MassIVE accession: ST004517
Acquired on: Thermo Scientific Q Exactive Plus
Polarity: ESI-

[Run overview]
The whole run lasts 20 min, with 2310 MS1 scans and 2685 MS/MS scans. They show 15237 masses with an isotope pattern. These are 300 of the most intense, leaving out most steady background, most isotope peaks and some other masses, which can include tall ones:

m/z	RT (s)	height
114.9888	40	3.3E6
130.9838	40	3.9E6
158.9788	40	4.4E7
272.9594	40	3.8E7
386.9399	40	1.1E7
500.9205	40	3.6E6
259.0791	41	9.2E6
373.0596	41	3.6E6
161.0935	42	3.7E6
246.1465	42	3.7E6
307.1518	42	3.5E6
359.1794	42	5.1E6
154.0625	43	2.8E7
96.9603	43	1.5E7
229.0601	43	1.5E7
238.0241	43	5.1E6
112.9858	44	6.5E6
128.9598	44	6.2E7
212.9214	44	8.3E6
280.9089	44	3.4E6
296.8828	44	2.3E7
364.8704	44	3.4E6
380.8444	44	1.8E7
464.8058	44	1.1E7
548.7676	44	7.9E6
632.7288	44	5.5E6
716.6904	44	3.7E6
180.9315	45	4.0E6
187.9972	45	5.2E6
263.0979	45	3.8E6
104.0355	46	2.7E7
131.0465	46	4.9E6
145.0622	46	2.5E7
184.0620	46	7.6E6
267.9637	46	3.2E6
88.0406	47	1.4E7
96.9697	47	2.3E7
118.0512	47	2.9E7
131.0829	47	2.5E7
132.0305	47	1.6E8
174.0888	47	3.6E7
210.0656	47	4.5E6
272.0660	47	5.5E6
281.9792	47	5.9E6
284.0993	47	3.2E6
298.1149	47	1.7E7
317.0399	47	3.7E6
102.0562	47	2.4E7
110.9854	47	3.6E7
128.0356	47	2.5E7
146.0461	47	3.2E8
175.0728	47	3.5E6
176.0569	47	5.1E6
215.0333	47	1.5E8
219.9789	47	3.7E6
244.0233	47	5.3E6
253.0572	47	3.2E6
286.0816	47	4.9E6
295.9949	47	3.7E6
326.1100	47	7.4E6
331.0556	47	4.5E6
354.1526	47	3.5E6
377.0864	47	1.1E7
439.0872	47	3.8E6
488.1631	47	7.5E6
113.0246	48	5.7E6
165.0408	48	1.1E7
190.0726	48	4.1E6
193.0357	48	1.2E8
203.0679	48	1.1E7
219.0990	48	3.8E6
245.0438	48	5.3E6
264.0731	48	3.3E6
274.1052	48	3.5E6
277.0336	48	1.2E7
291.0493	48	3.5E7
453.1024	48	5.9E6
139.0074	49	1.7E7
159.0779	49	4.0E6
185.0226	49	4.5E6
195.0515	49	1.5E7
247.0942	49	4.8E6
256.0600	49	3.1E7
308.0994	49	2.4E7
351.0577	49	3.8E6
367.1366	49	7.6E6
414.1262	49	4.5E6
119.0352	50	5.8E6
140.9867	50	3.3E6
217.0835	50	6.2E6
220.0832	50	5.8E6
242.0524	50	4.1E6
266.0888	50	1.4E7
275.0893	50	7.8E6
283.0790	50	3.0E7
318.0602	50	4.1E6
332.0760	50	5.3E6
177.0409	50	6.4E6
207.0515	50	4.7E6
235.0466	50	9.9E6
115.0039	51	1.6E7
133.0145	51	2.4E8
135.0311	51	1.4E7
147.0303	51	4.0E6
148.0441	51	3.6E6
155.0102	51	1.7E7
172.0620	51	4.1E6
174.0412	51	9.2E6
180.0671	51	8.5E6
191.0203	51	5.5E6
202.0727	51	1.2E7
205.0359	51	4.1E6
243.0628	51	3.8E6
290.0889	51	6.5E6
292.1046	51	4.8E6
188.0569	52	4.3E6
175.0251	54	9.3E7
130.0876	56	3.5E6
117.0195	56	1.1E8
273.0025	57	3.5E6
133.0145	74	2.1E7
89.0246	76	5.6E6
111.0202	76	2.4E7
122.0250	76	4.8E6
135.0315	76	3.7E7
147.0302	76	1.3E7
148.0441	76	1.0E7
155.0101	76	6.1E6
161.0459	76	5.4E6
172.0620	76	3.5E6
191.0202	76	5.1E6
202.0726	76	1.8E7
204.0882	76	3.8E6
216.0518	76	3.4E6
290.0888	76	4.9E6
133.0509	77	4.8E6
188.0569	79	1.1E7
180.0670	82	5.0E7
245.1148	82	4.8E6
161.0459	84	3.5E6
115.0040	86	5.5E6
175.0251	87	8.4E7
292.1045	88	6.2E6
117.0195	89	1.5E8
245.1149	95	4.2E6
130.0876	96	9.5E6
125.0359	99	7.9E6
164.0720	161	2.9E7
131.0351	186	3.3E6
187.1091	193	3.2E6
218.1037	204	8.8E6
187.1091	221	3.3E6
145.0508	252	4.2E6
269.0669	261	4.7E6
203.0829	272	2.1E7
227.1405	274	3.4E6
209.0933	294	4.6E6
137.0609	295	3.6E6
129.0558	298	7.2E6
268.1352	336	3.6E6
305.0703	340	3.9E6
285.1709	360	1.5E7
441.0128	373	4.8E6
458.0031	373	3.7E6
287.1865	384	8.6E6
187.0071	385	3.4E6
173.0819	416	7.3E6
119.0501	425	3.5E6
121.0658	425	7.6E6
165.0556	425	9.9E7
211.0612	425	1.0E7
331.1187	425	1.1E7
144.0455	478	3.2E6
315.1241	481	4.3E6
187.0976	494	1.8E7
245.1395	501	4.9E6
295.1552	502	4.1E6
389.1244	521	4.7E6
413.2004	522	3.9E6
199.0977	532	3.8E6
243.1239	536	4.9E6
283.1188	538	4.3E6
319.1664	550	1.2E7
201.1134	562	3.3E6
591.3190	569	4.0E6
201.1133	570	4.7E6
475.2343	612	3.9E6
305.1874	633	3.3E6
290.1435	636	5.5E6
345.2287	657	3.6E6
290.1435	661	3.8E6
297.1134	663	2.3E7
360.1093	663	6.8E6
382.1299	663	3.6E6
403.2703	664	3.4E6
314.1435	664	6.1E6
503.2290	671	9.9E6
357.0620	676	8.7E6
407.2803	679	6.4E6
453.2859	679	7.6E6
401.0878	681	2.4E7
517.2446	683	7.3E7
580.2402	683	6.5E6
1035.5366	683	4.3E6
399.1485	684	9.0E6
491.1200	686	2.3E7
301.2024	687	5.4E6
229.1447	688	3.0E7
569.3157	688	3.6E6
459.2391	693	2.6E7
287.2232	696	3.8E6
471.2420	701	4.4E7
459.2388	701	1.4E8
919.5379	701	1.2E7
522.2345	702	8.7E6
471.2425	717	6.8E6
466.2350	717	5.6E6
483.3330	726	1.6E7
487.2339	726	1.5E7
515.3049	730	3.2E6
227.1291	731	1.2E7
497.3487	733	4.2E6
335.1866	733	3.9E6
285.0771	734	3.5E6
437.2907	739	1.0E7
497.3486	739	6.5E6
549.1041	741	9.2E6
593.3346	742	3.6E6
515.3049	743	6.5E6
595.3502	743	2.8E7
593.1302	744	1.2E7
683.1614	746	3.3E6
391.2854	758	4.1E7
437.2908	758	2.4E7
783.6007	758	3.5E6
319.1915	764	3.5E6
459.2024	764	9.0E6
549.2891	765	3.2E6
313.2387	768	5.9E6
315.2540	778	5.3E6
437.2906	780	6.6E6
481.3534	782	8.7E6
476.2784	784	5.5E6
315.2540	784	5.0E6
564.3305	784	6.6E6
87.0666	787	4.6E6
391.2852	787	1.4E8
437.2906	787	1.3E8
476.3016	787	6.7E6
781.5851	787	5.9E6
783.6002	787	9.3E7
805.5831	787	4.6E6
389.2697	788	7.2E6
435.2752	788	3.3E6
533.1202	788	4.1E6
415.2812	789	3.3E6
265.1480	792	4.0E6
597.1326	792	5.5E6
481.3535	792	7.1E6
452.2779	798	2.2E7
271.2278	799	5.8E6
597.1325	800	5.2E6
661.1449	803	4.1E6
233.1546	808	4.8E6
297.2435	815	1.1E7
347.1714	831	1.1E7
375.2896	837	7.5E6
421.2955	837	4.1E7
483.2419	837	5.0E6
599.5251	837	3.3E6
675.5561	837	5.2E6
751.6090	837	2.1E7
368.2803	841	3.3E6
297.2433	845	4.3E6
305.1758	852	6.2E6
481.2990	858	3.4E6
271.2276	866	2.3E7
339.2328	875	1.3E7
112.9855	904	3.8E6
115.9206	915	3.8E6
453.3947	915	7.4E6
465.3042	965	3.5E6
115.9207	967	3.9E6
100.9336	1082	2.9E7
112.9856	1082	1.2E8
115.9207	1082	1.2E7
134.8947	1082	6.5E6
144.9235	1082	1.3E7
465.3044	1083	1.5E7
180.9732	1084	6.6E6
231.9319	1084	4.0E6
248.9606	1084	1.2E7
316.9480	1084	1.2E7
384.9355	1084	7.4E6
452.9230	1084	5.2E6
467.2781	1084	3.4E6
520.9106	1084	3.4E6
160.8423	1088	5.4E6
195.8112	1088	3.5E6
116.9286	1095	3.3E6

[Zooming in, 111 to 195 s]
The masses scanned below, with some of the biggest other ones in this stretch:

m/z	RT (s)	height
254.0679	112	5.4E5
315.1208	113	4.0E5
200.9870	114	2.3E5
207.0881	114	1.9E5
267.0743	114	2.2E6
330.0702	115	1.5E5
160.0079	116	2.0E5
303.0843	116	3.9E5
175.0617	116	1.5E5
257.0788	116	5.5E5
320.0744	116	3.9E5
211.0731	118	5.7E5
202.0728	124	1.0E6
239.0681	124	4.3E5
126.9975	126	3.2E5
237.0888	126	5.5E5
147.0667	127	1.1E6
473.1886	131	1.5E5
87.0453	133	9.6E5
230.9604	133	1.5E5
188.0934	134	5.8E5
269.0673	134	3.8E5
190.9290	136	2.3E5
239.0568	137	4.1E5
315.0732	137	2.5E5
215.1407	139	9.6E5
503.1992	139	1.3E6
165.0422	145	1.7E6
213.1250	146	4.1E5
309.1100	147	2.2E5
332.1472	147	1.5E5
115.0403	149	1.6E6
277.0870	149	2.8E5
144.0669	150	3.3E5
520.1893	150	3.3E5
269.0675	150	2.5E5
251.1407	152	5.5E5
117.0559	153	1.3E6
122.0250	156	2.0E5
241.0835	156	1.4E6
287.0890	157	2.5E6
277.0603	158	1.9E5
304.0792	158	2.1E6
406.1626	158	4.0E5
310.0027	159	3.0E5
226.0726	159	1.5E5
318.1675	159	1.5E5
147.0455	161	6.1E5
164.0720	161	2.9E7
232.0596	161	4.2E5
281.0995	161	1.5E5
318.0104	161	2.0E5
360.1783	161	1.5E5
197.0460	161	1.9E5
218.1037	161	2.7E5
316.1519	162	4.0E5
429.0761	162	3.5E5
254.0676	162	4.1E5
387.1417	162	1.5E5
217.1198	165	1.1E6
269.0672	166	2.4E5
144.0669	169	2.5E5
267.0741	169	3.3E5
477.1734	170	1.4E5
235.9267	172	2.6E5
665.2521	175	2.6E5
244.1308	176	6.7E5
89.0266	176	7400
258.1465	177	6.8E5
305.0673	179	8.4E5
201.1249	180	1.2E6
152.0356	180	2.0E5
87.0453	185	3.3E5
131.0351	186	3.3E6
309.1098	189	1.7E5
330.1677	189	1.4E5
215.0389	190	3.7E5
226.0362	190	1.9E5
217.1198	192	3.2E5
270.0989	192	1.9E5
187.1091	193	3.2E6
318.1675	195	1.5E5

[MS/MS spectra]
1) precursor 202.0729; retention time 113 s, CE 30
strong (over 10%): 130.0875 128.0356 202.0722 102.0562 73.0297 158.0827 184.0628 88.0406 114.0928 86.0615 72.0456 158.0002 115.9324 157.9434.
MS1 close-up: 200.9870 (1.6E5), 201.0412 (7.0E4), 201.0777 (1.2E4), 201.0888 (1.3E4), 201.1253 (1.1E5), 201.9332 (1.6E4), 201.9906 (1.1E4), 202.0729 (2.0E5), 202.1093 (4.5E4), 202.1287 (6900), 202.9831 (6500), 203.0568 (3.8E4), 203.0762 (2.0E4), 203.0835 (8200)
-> Composition C8H12NO5-; not identified further. (p = 1.00) Likely class: Carboxylic acids and derivatives.

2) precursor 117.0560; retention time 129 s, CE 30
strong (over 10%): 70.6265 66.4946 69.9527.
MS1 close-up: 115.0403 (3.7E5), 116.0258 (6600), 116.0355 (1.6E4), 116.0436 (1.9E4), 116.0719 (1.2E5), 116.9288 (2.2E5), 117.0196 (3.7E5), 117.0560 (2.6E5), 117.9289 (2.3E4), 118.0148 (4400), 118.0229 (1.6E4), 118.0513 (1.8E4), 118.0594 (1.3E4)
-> Composition C5H9O3-; not identified further. A better scan would help confirm this. Much of the strong signal is not assigned to this ion. The spectrum may be mixed.

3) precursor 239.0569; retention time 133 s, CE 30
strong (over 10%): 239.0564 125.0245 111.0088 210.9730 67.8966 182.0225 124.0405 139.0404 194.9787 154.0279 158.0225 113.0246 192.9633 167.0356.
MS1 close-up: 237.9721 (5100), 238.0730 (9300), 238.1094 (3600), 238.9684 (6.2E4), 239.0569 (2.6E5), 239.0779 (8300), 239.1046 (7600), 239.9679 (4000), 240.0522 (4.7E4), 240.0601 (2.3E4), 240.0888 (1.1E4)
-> Best ion formula, uncertain: C11H11O6-. (p = 0.81)

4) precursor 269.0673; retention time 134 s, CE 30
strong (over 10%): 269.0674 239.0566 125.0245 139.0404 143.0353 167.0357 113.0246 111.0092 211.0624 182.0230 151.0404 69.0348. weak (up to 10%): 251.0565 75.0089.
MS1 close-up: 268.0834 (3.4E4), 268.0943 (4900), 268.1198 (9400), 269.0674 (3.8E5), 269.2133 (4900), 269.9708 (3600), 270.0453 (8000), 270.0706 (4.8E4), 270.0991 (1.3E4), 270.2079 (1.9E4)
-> Composition C12H13O7-; not identified further. (p = 0.99)

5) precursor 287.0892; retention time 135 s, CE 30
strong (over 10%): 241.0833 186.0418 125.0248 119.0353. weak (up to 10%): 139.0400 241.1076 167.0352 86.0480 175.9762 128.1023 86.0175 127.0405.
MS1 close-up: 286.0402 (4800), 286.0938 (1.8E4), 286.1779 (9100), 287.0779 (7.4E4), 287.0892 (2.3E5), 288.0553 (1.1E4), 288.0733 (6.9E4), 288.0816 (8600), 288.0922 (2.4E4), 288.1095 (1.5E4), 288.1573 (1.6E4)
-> Best ion formula, uncertain: C11H15N2O7-. (p = 0.79)

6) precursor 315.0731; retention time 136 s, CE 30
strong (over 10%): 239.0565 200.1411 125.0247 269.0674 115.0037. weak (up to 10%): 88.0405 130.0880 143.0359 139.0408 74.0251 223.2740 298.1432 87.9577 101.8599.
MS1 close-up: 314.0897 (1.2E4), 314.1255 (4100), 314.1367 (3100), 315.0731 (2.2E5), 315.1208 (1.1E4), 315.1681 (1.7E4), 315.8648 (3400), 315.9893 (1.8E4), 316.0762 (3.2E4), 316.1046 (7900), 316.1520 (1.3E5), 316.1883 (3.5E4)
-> Losses from the precursor: CH2O2 to 269.0674. Peaks explained: 269.0674 C12H13O7-, 239.0565 C11H11O6-, 143.0359 C6H7O4-, 139.0408 C7H7O3-, 125.0247 C6H5O3-, 115.0037 C4H3O4-. Best ion formula, uncertain: C13H15O9-. (p = 0.81)

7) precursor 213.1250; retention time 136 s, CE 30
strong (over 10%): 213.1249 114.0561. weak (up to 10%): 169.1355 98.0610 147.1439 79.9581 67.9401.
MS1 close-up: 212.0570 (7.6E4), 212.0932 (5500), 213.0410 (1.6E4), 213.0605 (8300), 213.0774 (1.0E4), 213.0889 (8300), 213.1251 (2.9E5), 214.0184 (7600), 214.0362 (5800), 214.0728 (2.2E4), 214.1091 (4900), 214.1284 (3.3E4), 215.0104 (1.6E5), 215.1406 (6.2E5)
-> Ion C10H17N2O3-, likely [M-H]- of C10H18N2O3; structure open. (p = 0.97).
Chance of each structure for C10H18N2O3 [M-H]-: Valylproline, CC(C)C(N)C(=O)N1CCCC1C(=O)O: 0.26; other: 0.74

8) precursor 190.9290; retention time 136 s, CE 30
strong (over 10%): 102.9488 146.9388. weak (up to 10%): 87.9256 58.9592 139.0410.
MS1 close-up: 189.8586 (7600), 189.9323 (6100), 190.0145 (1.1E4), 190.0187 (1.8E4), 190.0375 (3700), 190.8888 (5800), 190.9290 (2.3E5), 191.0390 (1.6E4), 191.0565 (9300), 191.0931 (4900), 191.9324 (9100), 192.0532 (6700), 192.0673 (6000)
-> Reads as inorganic or metal-containing ion. (p = 0.80)

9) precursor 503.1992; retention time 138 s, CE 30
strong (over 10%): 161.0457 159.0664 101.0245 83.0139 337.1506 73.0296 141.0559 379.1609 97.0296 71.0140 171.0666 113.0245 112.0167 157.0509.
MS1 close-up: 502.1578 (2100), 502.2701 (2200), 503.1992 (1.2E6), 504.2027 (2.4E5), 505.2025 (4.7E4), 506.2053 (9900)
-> Ion C19H35O15-, likely [M+HCOO]- of C18H34O13; structure open. (p = 0.86)

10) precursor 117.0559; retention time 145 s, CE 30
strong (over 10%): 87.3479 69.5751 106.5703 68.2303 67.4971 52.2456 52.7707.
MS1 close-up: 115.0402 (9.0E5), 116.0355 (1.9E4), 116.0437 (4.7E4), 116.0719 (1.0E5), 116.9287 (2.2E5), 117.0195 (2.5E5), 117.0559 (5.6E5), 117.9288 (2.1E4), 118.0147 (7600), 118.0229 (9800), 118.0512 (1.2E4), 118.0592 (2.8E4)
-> Composition C5H9O3-; not identified further. A better scan would help confirm this. Much of the strong signal is not assigned to this ion.

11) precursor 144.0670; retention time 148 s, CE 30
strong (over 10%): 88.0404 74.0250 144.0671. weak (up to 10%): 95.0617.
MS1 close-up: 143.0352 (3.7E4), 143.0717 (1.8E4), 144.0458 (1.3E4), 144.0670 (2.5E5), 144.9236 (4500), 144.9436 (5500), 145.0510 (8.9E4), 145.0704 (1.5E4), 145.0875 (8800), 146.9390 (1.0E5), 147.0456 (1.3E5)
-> Assigned ions: 88.0404 C3H6NO2-, 74.0250 C2H4NO2-. Ion C6H10NO3-, likely [M-H]- of C6H11NO3; structure open. (p = 0.92).
Chance of each structure for C6H11NO3 [M-H]-: 3,4-dihydroxy-3,5-dimethylpyrrolidin-2-one, CC1NC(=O)C(C)(O)C1O: 0.10; N-butyrylglycine, CCCC(=O)NCC(=O)O: 0.04; other: 0.86

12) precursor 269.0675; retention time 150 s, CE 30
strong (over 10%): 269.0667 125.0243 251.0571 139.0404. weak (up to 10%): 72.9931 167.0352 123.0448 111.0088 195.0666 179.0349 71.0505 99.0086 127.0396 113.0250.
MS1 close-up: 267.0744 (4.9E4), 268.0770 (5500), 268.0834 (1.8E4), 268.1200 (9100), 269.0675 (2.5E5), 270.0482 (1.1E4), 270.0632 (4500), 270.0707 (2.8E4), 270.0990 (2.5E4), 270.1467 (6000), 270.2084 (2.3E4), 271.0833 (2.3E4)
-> Composition C12H13O7-; not identified further. (p = 0.99)

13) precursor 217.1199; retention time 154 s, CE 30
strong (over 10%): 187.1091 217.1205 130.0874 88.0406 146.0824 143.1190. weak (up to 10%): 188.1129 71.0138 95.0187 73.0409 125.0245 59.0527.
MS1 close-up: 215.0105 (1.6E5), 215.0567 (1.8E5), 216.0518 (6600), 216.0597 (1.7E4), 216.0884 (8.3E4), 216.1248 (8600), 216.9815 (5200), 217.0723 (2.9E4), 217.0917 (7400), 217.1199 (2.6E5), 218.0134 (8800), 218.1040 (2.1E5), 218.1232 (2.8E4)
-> Fragments: 187.1091 C8H15N2O3-, 146.0824 C6H12NO3-, 130.0874 C6H12NO2-, 88.0406 C3H6NO2-. Ion C9H17N2O4-, likely [M-H]- of C9H18N2O4; structure open. (p = 0.99).
Chance of each structure for C9H18N2O4 [M-H]-: Serylleucine, CC(C)CC(NC(=O)C(N)CO)C(=O)O: 0.19; Ser-Ile, CCC(C)C(NC(=O)C(N)CO)C(=O)O: 0.11; CCC(C)C(N)C(=O)OC(=O)C(N)CO: 0.04; other: 0.66

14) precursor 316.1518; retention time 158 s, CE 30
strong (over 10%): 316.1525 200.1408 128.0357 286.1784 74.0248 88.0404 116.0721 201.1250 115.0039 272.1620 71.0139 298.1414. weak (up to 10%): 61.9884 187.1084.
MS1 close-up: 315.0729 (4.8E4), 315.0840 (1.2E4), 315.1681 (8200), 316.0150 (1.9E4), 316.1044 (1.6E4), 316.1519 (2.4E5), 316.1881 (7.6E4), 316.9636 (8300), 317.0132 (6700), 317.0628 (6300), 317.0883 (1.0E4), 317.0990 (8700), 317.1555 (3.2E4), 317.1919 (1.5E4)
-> Composition C13H22N3O6-; not identified further. (p = 0.97)

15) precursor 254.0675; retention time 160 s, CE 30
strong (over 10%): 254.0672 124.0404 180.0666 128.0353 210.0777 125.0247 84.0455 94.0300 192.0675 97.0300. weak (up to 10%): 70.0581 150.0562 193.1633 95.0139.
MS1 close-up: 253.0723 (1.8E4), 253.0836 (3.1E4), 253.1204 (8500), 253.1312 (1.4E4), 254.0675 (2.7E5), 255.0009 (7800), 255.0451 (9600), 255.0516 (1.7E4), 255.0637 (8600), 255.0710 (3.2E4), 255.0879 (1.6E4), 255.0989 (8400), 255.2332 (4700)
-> Composition C11H12NO6-; not identified further. (p = 1.00)

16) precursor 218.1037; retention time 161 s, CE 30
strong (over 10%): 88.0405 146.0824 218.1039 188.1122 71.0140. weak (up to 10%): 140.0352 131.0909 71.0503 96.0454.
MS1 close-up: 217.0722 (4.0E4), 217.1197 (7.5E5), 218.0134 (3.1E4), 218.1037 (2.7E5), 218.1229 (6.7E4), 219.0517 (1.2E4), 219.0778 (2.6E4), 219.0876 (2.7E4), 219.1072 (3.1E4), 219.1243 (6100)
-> Assigned ions: 146.0824 C6H12NO3-, 88.0405 C3H6NO2-, 71.0140 C3H3O2-. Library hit: pantothenic acid; C9H17NO5; [M-H]-; CC(C)(CO)C(O)C(=O)NCCC(=O)O.

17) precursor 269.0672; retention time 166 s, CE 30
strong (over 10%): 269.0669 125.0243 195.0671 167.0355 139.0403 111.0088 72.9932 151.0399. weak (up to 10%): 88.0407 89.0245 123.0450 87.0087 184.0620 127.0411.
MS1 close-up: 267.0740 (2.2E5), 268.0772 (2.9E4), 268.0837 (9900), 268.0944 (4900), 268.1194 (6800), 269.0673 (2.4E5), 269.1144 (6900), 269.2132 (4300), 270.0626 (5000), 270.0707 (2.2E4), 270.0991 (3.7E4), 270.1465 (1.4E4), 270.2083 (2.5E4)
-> Best ion formula, uncertain: C12H13O7-. (p = 0.82)

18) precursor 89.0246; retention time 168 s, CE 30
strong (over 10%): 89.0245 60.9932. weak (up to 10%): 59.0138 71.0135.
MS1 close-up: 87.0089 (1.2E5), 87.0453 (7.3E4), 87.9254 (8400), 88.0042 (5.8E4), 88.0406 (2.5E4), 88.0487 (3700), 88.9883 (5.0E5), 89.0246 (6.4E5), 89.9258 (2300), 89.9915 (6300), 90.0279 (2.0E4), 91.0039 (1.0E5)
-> Fragment formulas: 60.9932 CHO3-, 59.0138 C2H3O2-. Ion C3H5O3-, likely [M-H]- of C3H6O3; structure open. (p = 0.97).
Chance of each structure for C3H6O3 [M-H]-: Lactic acid, CC(O)C(=O)O: 0.09; Dihydroxyacetone, O=C(CO)CO: 0.09; oxetane-2,2-diol, OC1(O)CCO1: 0.09; 3-hydroxypropionic acid, O=C(O)CCO: 0.07; prop-2-ene-1,1,1-triol, C=CC(O)(O)O: 0.06; other: 0.60

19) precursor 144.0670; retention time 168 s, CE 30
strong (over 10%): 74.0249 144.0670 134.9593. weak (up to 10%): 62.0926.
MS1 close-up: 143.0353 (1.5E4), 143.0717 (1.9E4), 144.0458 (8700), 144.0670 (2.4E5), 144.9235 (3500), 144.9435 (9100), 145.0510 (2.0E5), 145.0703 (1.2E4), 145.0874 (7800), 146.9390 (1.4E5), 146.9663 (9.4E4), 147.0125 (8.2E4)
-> Ion C6H10NO3-, likely [M-H]- of C6H11NO3; structure open. (p = 0.96).
Chance of each structure for C6H11NO3 [M-H]-: N-Isobutyrylglycine, CC(C)C(=O)NCC(=O)O: 0.34; N-butyrylglycine, CCCC(=O)NCC(=O)O: 0.06; O=C(O)C1CCC(O)CN1: 0.03; other: 0.57

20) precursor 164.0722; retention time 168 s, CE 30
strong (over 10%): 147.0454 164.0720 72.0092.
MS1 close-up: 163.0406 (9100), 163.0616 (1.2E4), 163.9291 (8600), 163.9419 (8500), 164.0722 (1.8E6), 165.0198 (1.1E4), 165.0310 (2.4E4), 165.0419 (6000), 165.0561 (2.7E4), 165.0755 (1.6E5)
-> [M-H]- of C9H11NO2: Phenylalanine, NC(Cc1ccccc1)C(=O)O, or an isomer much like it. (p = 0.96). Likely class: Carboxylic acids and derivatives.
Chance of each structure for C9H11NO2 [M-H]-: Phenylalanine, NC(Cc1ccccc1)C(=O)O: 0.48; other: 0.52

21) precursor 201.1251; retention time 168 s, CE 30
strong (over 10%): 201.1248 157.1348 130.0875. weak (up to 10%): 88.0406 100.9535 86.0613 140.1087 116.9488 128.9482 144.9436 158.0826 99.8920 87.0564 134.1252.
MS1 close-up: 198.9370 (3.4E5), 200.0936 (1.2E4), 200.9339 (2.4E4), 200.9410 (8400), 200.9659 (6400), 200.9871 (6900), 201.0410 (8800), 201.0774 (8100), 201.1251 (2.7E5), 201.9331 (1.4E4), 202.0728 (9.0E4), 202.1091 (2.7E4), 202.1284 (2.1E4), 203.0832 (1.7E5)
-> Ion C9H17N2O3-, likely [M-H]- of C9H18N2O3; structure open. (p = 0.98).
Chance of each structure for C9H18N2O3 [M-H]-: Ala-Ile, CCC(C)C(NC(=O)C(C)N)C(=O)O: 0.16; Ala-Leu, CC(C)CC(NC(=O)C(C)N)C(=O)O: 0.13; other: 0.71

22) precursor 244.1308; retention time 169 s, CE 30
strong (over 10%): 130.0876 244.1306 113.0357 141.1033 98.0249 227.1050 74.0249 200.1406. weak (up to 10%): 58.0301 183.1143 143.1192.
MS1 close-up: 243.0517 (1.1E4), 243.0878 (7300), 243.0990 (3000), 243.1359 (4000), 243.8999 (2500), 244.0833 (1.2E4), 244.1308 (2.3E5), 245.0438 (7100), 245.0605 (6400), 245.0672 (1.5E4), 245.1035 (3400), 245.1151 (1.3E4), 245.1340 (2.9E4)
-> Composition C10H18N3O4-; not identified further. (p = 1.00)

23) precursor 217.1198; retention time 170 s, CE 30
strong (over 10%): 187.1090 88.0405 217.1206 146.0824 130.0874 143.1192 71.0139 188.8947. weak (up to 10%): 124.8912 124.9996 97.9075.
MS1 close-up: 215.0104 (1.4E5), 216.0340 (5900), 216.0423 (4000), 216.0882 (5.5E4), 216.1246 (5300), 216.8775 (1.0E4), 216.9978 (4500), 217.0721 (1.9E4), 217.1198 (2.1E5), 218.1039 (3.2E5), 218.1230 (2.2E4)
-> Peaks explained: 187.1090 C8H15N2O3-, 146.0824 C6H12NO3-, 130.0874 C6H12NO2-, 88.0405 C3H6NO2-. Ion C9H17N2O4-, likely [M-H]- of C9H18N2O4; structure open. (p = 0.99).
Chance of each structure for C9H18N2O4 [M-H]-: Serylleucine, CC(C)CC(NC(=O)C(N)CO)C(=O)O: 0.19; Ser-Ile, CCC(C)C(NC(=O)C(N)CO)C(=O)O: 0.11; CCC(C)C(N)C(=O)OC(=O)C(N)CO: 0.04; other: 0.66

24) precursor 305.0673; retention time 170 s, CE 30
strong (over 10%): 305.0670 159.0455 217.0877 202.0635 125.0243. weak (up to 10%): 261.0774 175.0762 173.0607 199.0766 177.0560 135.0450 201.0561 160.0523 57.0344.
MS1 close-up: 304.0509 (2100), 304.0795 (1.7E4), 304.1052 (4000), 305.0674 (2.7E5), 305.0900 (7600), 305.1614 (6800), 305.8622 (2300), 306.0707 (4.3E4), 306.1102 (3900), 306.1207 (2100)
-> Assigned product ions: 261.0774 C14H13O5-, 217.0877 C13H13O3-, 159.0455 C10H7O2-, 125.0243 C6H5O3-. Ion C15H13O7-, likely [M-H]- of C15H14O7; structure open. (p = 0.99)

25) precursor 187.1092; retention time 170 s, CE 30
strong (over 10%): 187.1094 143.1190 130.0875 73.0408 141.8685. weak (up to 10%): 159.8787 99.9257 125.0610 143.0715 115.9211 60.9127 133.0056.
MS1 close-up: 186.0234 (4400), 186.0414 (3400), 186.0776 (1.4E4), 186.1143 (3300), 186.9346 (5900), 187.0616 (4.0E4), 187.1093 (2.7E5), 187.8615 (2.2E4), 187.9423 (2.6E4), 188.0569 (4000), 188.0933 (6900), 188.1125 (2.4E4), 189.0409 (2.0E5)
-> Ion C8H15N2O3-, likely [M-H]- of C8H16N2O3; structure open. (p = 0.99). Likely class: Carboxylic acids and derivatives.
Chance of each structure for C8H16N2O3 [M-H]-: Gly-Leu, CC(C)CC(NC(=O)CN)C(=O)O: 0.30; Gly-Ile, CCC(C)C(NC(=O)CN)C(=O)O: 0.09; other: 0.61

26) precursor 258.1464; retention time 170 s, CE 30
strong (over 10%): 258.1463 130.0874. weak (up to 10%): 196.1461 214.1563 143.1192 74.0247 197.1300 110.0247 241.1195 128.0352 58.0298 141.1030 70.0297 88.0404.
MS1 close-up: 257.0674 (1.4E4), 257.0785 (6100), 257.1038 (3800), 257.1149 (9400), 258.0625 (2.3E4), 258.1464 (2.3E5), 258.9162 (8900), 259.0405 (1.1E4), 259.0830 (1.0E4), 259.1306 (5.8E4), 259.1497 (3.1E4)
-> Fragment formulas: 196.1461 C10H18N3O-, 130.0874 C6H12NO2-. Ion C11H20N3O4-, likely [M-H]- of C11H21N3O4; structure open. (p = 0.96)

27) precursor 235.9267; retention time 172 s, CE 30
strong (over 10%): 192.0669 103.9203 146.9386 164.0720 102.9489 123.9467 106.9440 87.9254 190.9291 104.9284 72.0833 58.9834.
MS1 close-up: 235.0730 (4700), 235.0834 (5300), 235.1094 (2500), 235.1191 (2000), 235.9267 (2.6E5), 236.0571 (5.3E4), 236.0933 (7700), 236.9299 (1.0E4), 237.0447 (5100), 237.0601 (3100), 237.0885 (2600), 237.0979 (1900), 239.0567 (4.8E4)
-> Reads as inorganic or metal-containing ion. (p = 0.80)

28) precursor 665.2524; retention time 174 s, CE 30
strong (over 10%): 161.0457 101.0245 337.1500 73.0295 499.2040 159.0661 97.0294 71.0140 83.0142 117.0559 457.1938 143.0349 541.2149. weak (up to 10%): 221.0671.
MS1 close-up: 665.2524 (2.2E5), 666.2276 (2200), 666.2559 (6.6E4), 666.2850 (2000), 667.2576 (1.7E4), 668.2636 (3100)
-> Assigned product ions: 499.2040 C20H35O14-, 337.1500 C14H25O9-, 161.0457 C6H9O5-, 159.0661 C7H11O4-, 101.0245 C4H5O3-, 73.0295 C3H5O2-. Ion C25H45O20-, likely [M+HCOO]- of C24H44O18; structure open. (p = 0.79)

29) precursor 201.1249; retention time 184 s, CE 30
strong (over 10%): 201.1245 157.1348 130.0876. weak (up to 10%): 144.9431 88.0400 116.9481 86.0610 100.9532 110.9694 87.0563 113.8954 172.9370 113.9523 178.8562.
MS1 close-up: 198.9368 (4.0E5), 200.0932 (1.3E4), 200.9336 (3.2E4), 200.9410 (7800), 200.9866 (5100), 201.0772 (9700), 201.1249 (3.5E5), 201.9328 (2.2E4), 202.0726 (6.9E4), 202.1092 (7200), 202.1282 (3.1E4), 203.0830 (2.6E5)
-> Assigned ions: 157.1348 C8H17N2O-, 130.0876 C6H12NO2-, 88.0400 C3H6NO2-, 87.0563 C3H7N2O-, 86.0610 C4H8NO-. Ion C9H17N2O3-, likely [M-H]- of C9H18N2O3; structure open. (p = 0.98). Likely class: Carboxylic acids and derivatives.
Chance of each structure for C9H18N2O3 [M-H]-: Ala-Ile, CCC(C)C(NC(=O)C(C)N)C(=O)O: 0.16; Ala-Leu, CC(C)CC(NC(=O)C(C)N)C(=O)O: 0.13; other: 0.71

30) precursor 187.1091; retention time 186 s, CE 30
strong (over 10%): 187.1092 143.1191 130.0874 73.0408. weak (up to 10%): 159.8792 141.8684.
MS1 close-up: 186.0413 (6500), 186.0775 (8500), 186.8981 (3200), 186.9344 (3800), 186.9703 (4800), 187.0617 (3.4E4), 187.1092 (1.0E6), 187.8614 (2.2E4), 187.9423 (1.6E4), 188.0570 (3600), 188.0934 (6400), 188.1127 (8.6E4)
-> Peaks explained: 143.1191 C7H15N2O-, 130.0874 C6H12NO2-, 73.0408 C2H5N2O-. Gly-Leu, C8H16N2O3, [M-H]-, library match (level 2). SMILES CC(C)CC(NC(=O)CN)C(=O)O Ambiguous: Gly-Ile (CCC(C)C(NC(=O)CN)C(=O)O) fits too.

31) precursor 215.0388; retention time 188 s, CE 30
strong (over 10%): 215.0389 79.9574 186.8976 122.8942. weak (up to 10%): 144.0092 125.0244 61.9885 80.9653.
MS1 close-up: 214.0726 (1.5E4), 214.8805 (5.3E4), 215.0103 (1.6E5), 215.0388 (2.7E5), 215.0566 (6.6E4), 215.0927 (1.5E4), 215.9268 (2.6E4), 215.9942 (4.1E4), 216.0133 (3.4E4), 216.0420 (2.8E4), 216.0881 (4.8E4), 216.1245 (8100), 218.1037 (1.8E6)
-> Ion C9H11O4S-, likely [M-H]- of C9H12O4S; structure open. (p = 0.72) The spectrum may be mixed.

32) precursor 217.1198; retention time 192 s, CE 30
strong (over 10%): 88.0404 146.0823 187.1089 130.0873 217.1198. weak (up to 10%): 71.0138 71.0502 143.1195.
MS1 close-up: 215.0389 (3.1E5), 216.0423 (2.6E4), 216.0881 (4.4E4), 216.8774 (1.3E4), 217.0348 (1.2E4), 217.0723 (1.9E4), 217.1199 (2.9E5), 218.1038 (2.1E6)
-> Assigned product ions: 146.0823 C6H12NO3-, 88.0404 C3H6NO2-. Ion C9H17N2O4-, likely [M-H]- of C9H18N2O4; structure open. (p = 0.98).
Chance of each structure for C9H18N2O4 [M-H]-: Serylleucine, CC(C)CC(NC(=O)C(N)CO)C(=O)O: 0.19; Ser-Ile, CCC(C)C(NC(=O)C(N)CO)C(=O)O: 0.11; CCC(C)C(N)C(=O)OC(=O)C(N)CO: 0.04; other: 0.66

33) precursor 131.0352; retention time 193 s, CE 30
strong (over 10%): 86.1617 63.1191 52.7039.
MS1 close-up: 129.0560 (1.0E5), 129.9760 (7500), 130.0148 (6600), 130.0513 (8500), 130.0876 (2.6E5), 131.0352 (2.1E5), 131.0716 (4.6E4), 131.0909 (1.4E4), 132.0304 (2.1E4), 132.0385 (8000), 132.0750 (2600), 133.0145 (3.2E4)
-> Composition C5H7O4-; not identified further. A better scan would help confirm this. Much of the strong signal is not assigned to this ion.

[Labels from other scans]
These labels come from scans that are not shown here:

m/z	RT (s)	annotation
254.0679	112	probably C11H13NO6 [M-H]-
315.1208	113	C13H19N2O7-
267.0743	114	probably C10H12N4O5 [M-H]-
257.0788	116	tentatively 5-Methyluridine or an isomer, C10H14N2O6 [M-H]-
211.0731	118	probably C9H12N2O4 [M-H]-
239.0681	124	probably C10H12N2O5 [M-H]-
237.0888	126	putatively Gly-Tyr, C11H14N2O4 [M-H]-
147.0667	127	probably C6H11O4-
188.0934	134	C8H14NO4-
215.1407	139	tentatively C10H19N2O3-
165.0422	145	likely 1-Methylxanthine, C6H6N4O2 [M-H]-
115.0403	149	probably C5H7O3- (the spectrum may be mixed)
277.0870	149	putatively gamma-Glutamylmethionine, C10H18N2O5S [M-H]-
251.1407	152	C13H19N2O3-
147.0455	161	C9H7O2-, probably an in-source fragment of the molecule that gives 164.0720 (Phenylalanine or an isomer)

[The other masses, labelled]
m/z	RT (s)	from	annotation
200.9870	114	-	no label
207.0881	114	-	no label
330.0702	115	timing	probably [M+NO3]- of the molecule that gives 267.0743 (C10H12N4O5)
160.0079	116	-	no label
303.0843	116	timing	probably [M+HCOO]- of the molecule that gives 257.0788 (tentatively 5-Methyluridine or an isomer)
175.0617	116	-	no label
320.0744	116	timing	probably [M+NO3]- of the molecule that gives 257.0788 (tentatively 5-Methyluridine or an isomer)
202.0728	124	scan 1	C8H12NO5-
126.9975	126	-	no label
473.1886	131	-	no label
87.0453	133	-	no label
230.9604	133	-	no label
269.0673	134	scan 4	C12H13O7-
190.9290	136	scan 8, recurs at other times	probably an inorganic or metal-containing ion (perhaps background, or a peak's tail)
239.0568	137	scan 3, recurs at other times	tentatively C11H11O6- (perhaps background, or a peak's tail)
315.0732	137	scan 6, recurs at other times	tentatively C13H15O9- (perhaps background, or a peak's tail)
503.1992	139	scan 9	probably C18H34O13 [M+HCOO]-
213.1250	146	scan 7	probably C10H18N2O3 [M-H]-
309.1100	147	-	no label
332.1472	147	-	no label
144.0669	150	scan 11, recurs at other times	probably C6H11NO3 [M-H]- (perhaps background, or a peak's tail)
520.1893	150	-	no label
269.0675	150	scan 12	C12H13O7-
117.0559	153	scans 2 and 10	probably C5H9O3- (the spectrum may be mixed)
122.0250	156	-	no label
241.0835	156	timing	probably [M-H]- of the molecule that gives 287.0890 (tentatively C10H14N2O5)
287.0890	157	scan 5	tentatively C11H15N2O7-, which with 241.0835, 277.0603 and 304.0792 fits [M+HCOO]- of C10H14N2O5
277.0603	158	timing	probably [M+Cl]- of the molecule that gives 287.0890 (tentatively C10H14N2O5)
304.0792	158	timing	probably [M+NO3]- of the molecule that gives 287.0890 (tentatively C10H14N2O5)
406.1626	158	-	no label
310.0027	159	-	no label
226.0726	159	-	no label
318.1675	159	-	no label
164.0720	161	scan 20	Phenylalanine or an isomer, C9H11NO2 [M-H]-
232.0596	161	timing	probably [M-H+HCOONa]- of the molecule that gives 164.0720 (Phenylalanine or an isomer)
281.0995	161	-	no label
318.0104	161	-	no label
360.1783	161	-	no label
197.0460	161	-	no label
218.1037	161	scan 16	putatively pantothenic acid, C9H17NO5 [M-H]-
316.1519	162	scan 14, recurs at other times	C13H22N3O6- (perhaps background, or a peak's tail)
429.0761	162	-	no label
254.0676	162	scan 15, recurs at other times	C11H12NO6- (perhaps background, or a peak's tail)
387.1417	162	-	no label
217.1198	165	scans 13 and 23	probably C9H18N2O4 [M-H]-
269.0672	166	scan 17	tentatively C12H13O7-
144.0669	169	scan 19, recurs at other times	probably C6H11NO3 [M-H]- (perhaps background, or a peak's tail)
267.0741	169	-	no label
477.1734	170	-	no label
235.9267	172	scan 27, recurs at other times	probably an inorganic or metal-containing ion (perhaps background, or a peak's tail)
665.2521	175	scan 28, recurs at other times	probably C24H44O18 [M+HCOO]- (perhaps background, or a peak's tail)
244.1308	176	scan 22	C10H18N3O4-
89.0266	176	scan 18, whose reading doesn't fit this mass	no label
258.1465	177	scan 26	probably C11H21N3O4 [M-H]-
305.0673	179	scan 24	probably C15H14O7 [M-H]-
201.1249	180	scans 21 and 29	probably C9H18N2O3 [M-H]-
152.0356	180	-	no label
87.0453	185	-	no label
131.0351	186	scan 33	probably C5H7O4- (the spectrum may be mixed)
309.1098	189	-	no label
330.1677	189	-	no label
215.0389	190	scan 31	probably C9H12O4S [M-H]- (the spectrum may be mixed)
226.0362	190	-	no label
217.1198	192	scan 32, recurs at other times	probably C9H18N2O4 [M-H]- (perhaps background, or a peak's tail)
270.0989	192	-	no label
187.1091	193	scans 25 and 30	putatively Gly-Leu or an isomer, C8H16N2O3 [M-H]-
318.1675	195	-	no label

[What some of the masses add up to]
- At 114 s, 2 masses probably come from one molecule, C10H12N4O5: 267.0743 [M-H]- and 330.0702 [M+NO3]-.
- At 116 s, 3 masses probably come from one molecule, tentatively 5-Methyluridine or an isomer (C10H14N2O6): 257.0788 [M-H]-, 303.0843 [M+HCOO]- and 320.0744 [M+NO3]-.
- At 157 s, 4 masses probably come from one molecule, C10H14N2O5: 287.0890 [M+HCOO]-, 241.0835 [M-H]-, 277.0603 [M+Cl]- and 304.0792 [M+NO3]-.
- At 161 s, 3 masses probably come from one molecule, Phenylalanine or an isomer (C9H11NO2): 164.0720 [M-H]-, 232.0596 [M-H+HCOONa]- and 147.0455 fragment.